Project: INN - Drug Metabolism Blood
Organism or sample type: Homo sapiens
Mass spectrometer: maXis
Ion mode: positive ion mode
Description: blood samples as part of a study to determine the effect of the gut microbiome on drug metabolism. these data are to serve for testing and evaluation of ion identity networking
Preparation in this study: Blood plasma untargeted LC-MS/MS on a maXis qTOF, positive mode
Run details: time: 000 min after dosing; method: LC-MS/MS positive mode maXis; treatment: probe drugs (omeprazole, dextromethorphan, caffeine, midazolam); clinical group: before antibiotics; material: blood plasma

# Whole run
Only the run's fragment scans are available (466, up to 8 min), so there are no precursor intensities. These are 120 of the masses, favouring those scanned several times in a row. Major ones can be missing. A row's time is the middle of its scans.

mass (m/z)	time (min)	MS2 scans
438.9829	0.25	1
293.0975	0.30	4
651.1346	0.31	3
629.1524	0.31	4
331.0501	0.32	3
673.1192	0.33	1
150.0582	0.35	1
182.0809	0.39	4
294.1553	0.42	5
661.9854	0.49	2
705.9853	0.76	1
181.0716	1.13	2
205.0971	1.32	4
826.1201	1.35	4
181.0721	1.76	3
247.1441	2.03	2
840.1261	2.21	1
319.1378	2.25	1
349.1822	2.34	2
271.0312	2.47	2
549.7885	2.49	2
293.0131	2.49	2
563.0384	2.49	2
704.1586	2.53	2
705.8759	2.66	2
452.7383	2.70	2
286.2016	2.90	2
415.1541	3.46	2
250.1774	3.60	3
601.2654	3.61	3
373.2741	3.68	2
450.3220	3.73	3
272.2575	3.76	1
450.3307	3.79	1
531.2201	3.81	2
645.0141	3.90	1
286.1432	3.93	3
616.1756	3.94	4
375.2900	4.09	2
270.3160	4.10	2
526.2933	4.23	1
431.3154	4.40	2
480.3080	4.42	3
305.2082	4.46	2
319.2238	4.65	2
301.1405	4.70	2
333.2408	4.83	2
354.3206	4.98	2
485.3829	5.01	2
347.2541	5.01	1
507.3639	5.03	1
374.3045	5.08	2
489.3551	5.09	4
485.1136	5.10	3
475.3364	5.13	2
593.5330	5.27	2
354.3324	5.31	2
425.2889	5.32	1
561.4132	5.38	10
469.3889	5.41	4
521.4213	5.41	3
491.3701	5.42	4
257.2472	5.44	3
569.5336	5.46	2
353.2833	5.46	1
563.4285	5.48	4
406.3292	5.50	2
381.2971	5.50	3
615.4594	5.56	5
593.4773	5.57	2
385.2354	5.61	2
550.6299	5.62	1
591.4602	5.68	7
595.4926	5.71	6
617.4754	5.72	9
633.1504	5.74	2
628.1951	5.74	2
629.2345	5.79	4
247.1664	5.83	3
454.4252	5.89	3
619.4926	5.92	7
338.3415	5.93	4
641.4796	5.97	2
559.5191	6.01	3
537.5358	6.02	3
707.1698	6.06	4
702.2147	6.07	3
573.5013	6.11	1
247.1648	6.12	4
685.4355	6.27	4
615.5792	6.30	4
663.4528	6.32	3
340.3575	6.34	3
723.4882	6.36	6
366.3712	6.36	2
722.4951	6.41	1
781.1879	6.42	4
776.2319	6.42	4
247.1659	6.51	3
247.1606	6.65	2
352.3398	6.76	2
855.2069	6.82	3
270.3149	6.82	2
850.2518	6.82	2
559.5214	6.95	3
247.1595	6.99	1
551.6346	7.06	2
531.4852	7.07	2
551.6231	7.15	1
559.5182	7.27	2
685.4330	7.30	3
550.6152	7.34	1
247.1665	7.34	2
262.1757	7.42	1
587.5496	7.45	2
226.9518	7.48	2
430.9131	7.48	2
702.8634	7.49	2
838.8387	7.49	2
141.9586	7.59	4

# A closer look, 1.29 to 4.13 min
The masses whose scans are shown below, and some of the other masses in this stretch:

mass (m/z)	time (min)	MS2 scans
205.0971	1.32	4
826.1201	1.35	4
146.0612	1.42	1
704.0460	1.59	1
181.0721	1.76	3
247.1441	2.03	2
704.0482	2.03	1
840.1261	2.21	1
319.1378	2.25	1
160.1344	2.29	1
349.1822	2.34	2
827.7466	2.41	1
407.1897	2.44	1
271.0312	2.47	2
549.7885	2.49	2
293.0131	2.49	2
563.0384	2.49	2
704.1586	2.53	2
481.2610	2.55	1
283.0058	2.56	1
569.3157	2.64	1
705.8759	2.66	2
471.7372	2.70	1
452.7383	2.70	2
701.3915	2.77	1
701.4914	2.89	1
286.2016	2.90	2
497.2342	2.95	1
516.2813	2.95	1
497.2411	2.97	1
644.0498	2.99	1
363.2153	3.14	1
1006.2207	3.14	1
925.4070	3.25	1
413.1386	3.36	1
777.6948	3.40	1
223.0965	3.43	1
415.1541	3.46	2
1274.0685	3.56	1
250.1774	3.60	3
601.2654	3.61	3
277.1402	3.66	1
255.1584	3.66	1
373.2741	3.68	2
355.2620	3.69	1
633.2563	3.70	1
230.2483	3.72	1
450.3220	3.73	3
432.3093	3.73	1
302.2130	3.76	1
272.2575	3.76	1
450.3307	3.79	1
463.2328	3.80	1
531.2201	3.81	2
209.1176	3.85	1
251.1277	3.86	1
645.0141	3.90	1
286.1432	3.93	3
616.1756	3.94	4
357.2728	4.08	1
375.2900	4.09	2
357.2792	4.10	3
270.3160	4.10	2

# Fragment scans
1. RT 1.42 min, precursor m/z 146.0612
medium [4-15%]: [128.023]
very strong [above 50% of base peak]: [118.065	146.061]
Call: The ion is C9H8NO+. A better scan would help confirm this. Confidence 0.92.
Assigned peaks: 118.065 C8H8N+ (CO lost); 146.061 C9H8NO+ precursor

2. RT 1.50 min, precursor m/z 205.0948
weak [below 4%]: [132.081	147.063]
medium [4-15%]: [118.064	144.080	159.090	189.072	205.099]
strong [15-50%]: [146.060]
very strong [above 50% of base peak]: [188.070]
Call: Likely Tryptophan, NC(Cc1c[nH]c2ccccc12)C(=O)O (C11H12N2O2, [M+H]+). Confidence 0.84.
Assigned peaks: 118.064 C8H8N+ (*c1c[nH]c2ccccc12); 144.080 C10H10N+ (CH3NO2 lost); 146.060 C9H8NO+ (C2H5NO lost); 159.090 C10H11N2+ tryptophan immonium; 188.070 C11H10NO2+ (NH3 lost); 205.099 C11H13N2O2+ precursor
Structure candidates for C11H12N2O2 [M+H]+, most likely first: Tryptophan, NC(Cc1c[nH]c2ccccc12)C(=O)O, p=0.84; none of these, p=0.16

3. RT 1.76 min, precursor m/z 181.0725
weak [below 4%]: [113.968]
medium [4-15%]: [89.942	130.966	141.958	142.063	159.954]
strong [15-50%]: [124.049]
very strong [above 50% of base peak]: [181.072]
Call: The ion is C7H9N4O2+. A better scan would help confirm this.

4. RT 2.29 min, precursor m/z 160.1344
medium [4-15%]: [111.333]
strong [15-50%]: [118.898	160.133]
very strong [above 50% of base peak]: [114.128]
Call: The ion is C8H18NO2+. A better scan would help confirm this. Confidence 0.96.
Assigned peaks: 114.128 C7H16N+ (CH2O2 lost); 160.133 C8H18NO2+ precursor

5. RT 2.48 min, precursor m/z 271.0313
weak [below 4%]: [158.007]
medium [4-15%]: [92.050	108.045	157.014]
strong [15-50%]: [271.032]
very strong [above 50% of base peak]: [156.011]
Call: [M+H]+, C9H10N4O2S2, Cc1nnc(NS(=O)(=O)c2ccc(N)cc2)s1, sulfamethizole [level 2].
Assigned peaks: 92.050 C6H6N+ (*c1ccc(N)cc1); 108.045 C6H6NO+; 156.011 C6H6NO2S+ (*S(=O)(=O)c1ccc(N)cc1); 271.032 C9H11N4O2S2+ precursor

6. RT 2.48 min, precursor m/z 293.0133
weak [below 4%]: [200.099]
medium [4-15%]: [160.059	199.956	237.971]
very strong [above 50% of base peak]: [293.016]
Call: Appears at about the same time as scan 5, and together they fit one molecule, C9H10N4O2S2, as [M+H]+ there and [M+Na]+ here. The ion is then C9H10N4NaO2S2+.

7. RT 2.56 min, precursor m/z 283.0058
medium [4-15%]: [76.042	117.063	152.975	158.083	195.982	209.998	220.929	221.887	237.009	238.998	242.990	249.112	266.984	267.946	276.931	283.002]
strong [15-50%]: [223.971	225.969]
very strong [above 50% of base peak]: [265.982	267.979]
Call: The ion is C11H12BrN2O2+. A better scan would help confirm this.

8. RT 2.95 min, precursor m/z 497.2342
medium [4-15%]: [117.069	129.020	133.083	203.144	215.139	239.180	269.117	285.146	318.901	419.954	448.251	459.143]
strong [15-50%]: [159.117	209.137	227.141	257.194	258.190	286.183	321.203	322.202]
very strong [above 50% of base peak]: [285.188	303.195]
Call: Tentative composition C25H37O10+. A better scan would help confirm this. Confidence 0.79.
Assigned peaks: 117.069 C9H9+; 129.020 C5H5O4+; 159.117 C12H15+; 203.144 C14H19O+; 209.137 C9H21O5+; 227.141 C16H19O+; 239.180 C18H23+; 269.117 C17H17O3+; 285.146 C18H21O3+; 285.188 C19H25O2+; 303.195 C19H27O3+; 321.203 C19H29O4+

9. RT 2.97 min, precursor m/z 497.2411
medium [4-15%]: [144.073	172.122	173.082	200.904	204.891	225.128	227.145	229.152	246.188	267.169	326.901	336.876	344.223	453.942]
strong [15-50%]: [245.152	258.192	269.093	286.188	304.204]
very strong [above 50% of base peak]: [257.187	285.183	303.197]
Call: Tentative composition C25H37O10+. A better scan would help confirm this. Confidence 0.78.
Assigned peaks: 173.082 C8H13O4+; 225.128 C16H17O+; 227.145 C16H19O+; 245.152 C16H21O2+; 257.187 C18H25O+; 269.093 C20H13O+; 285.183 C19H25O2+; 303.197 C19H27O3+

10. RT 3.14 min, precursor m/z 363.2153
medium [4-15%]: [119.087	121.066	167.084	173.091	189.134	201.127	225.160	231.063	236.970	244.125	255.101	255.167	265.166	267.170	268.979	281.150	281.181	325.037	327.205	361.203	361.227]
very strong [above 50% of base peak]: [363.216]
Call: The ion is C21H31O5+. A better scan would help confirm this.

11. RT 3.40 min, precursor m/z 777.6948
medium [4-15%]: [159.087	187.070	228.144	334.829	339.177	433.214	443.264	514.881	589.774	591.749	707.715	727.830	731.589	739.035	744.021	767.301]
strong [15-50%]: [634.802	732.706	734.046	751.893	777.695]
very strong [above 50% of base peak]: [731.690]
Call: The ion is C47H94NaO6+. A better scan would help confirm this. Much of the strong signal is not assigned to this ion.

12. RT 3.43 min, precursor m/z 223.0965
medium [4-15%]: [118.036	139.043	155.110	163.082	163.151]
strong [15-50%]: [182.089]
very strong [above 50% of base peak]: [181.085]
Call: Ion C12H15O4+, likely [M+H]+ of C12H14O4; structure open. A better scan would help confirm this. Confidence 0.91.
Assigned peaks: 181.085 C10H13O3+ (C2H2O lost)

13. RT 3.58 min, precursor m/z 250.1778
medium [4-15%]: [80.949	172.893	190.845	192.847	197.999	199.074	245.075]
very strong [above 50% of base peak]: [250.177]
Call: Tentative composition C15H24NO2+. A better scan would help confirm this.

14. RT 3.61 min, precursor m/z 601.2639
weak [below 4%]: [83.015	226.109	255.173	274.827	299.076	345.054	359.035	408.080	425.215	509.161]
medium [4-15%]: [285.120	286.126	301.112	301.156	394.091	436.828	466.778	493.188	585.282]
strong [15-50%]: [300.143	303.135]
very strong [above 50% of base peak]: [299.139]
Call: Ion C33H37N4O7+, likely [M+H]+ of C33H36N4O7; structure open. Confidence 0.87. Likely class: Tetrapyrroles and derivatives.
Assigned peaks: 285.120 C11H17N4O5+; 286.126 C13H20NO6+; 301.112 C11H17N4O6+; 394.091 C21H16NO7+

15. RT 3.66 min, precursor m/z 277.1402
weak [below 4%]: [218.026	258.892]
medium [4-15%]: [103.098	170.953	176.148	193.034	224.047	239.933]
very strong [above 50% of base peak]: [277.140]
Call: The ion is C14H22NaO4+. Another ion of the same compound would help confirm this.

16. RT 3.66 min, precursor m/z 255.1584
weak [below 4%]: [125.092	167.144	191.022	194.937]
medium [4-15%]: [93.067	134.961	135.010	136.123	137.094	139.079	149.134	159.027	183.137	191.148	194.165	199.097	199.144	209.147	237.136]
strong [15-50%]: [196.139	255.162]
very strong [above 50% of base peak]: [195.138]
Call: Tentative composition C12H24NaO4+. A better scan would help confirm this. Confidence 0.80.
Assigned peaks: 149.134 C11H17+; 195.138 C12H19O2+

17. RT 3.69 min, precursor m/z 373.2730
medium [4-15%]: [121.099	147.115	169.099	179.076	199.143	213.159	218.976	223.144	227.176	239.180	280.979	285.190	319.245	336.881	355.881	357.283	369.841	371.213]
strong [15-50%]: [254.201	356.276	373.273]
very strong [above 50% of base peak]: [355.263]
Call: Tentative composition C24H37O3+. Confidence 0.89.
Assigned peaks: 121.099 C9H13+; 239.180 C18H23+; 319.245 C24H31+ (3 H2O lost); 355.263 C24H35O2+ (H2O lost); 373.273 C24H37O3+ precursor

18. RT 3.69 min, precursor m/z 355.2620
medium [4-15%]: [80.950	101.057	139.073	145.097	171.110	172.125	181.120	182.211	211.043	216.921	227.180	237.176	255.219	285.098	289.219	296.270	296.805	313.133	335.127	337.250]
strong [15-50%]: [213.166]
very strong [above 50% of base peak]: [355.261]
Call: Tentative composition C24H35O2+. A better scan would help confirm this.

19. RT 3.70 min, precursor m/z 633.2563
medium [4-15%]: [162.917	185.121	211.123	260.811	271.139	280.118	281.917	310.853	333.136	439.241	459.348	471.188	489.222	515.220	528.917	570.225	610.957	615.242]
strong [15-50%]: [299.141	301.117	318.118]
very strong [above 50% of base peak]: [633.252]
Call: Tentative composition C33H37N4O9+. The call may need more than this one scan. Confidence 0.51.
Assigned peaks: 211.123 C14H15N2+; 280.118 C14H18NO5+; 318.118 C13H20NO8+; 570.225 C32H32N3O7+ (CH5NO2 lost); 615.242 C33H35N4O8+ (H2O lost); 633.252 C33H37N4O9+ precursor

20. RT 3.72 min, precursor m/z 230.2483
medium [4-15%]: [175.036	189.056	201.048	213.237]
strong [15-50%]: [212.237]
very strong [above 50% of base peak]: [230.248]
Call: The ion is C14H32NO+.

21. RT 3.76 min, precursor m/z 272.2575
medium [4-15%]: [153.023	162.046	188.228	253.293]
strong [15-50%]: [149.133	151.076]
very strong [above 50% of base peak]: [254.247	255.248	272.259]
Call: Tentative composition C16H34NO2+. Confidence 0.71.
Assigned peaks: 149.133 C11H17+; 254.247 C16H32NO+ (H2O lost); 272.259 C16H34NO2+ precursor

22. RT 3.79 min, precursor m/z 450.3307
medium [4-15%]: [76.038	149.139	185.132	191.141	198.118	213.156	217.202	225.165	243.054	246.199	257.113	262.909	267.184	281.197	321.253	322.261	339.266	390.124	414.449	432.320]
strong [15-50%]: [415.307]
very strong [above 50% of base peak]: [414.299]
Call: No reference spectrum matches. No formula scored well. By mass alone: 149.139 C5H17N4O+, 76.038 C2H6NO2+.

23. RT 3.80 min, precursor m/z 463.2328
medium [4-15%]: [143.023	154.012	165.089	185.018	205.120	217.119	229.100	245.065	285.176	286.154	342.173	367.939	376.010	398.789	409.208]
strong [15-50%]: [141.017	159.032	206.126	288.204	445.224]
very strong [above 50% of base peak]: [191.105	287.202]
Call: Tentative composition C25H35O8+. A better scan would help confirm this. Confidence 0.76.
Assigned peaks: 141.017 C6H5O4+; 165.089 C10H13O2+; 191.105 C12H15O2+; 205.120 C13H17O2+; 229.100 C18H13+; 245.065 C10H13O7+; 287.202 C19H27O2+; 445.224 C25H33O7+ (H2O lost)

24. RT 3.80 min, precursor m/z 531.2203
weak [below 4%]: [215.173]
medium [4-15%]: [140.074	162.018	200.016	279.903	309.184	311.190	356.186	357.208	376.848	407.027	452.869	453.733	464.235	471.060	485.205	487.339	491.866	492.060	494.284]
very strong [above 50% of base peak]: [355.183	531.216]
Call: The ion is C26H36NaO10+. A better scan would help confirm this.

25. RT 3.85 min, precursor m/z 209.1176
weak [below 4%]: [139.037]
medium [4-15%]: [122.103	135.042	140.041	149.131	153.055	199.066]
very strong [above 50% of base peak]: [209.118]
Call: Tentative composition C12H17O3+.

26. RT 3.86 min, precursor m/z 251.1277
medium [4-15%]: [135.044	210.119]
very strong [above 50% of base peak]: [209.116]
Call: The ion is C14H19O4+. A better scan would help confirm this. Confidence 0.97.
Assigned peaks: 135.044 C8H7O2+; 209.116 C12H17O3+ (C2H2O lost)
Structure candidates for C14H20O5 [M+H-H2O]+, most likely first: CCCCCc1oc(CCC(=O)O)c(C(=O)O)c1C, p=0.23; none of these, p=0.77

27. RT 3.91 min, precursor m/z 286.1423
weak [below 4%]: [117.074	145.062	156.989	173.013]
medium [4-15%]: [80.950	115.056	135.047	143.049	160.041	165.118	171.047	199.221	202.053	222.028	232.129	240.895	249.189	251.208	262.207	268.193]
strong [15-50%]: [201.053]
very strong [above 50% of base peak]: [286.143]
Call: [M+H]+ of C17H19NO3; a weak lead is Piperine, O=C(C=CC=Cc1ccc2c(c1)OCO2)N1CCCCC1 or something close to it. Confidence 0.57. Likely class: Benzodioxoles.
Assigned peaks: 115.056 C9H7+; 143.049 C10H7O+; 160.041 C9H6NO2+; 201.053 C12H9O3+ (C5H11N lost); 286.143 C17H20NO3+ precursor
Structure candidates for C17H19NO3 [M+H]+, most likely first: Piperine, O=C(C=CC=Cc1ccc2c(c1)OCO2)N1CCCCC1, p=0.33; CC1CCCN1C(=O)C=CC=Cc1ccc2c(c1)OCO2, p=0.05; O=C(C=CC=Cc1ccc2c(c1)COO2)N1CCCCC1, p=0.05; none of these, p=0.57

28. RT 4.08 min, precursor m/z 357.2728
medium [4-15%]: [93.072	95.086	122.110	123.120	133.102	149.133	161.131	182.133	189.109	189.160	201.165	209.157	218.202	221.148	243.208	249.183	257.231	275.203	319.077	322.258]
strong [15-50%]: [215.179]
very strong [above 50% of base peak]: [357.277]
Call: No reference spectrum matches. Ranked ion formulas (unconfirmed): C19H37N2O4+, score 0.38. By mass alone: 149.133 C11H17+, 93.072 C7H9+.

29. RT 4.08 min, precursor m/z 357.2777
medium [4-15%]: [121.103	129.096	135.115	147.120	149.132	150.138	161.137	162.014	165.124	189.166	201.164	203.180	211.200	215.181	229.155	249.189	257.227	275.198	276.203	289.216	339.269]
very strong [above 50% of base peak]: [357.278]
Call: Tentative composition C24H37O2+.

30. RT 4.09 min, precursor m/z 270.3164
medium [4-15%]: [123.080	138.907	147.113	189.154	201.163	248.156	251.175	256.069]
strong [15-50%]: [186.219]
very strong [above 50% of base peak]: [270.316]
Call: Tentative composition C18H40N+.

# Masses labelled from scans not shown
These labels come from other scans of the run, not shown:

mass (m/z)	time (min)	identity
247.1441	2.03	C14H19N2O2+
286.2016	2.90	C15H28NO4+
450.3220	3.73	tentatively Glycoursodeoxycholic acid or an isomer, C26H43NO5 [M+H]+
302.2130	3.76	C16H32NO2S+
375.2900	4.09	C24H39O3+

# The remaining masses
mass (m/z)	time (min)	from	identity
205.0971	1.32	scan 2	likely Tryptophan, C11H12N2O2 [M+H]+
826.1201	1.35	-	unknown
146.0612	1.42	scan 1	probably C9H8NO+
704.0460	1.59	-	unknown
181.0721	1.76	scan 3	probably C7H9N4O2+
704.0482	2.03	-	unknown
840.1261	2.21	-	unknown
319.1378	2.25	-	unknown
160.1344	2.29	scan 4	probably C8H18NO2+
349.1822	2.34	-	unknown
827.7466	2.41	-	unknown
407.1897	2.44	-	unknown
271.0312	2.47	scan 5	putatively sulfamethizole, C9H10N4O2S2 [M+H]+, often an added standard
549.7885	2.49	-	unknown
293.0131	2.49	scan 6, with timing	probably [M+Na]+ of the molecule that gives 271.0312 (putatively sulfamethizole), often an added standard
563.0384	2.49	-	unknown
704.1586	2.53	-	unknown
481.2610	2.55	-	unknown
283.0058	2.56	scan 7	probably C11H12BrN2O2+
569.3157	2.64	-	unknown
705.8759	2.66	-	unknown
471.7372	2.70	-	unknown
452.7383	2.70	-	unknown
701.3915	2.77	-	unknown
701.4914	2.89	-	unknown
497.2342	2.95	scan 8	tentatively C25H37O10+
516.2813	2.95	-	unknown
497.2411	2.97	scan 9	tentatively C25H37O10+
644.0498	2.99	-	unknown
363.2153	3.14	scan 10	probably C21H31O5+
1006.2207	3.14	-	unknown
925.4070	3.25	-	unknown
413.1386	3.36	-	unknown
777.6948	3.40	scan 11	probably C47H94NaO6+ (the spectrum may be mixed)
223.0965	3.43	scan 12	probably C12H14O4 [M+H]+
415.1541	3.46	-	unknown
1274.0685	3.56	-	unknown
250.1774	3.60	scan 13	tentatively C15H24NO2+
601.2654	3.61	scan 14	probably C33H36N4O7 [M+H]+
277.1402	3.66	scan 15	probably C14H22NaO4+
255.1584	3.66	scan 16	tentatively C12H24NaO4+
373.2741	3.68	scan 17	tentatively C24H37O3+
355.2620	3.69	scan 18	tentatively C24H35O2+
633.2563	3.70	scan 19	tentatively C33H37N4O9+
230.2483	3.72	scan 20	probably C14H32NO+
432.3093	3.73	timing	probably [M+H-H2O]+ of the molecule that gives 450.3220 (tentatively Glycoursodeoxycholic acid or an isomer)
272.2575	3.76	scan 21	tentatively C16H34NO2+
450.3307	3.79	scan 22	unknown
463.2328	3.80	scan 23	tentatively C25H35O8+
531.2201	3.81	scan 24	probably C26H36NaO10+
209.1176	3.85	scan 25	tentatively C12H17O3+
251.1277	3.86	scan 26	probably C14H19O4+
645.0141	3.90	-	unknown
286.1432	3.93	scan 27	tentatively Piperine or an isomer, C17H19NO3 [M+H]+
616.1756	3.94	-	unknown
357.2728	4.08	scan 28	unknown
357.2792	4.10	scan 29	tentatively C24H37O2+
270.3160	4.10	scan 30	tentatively C18H40N+

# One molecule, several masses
- At 2.47 min, 2 masses probably come from one molecule, putatively sulfamethizole (C9H10N4O2S2), often an added standard: 271.0312 [M+H]+ and 293.0131 [M+Na]+.
- At 3.73 min, 2 masses probably come from one molecule, tentatively Glycoursodeoxycholic acid or an isomer (C26H43NO5): 450.3220 [M+H]+ and 432.3093 [M+H-H2O]+.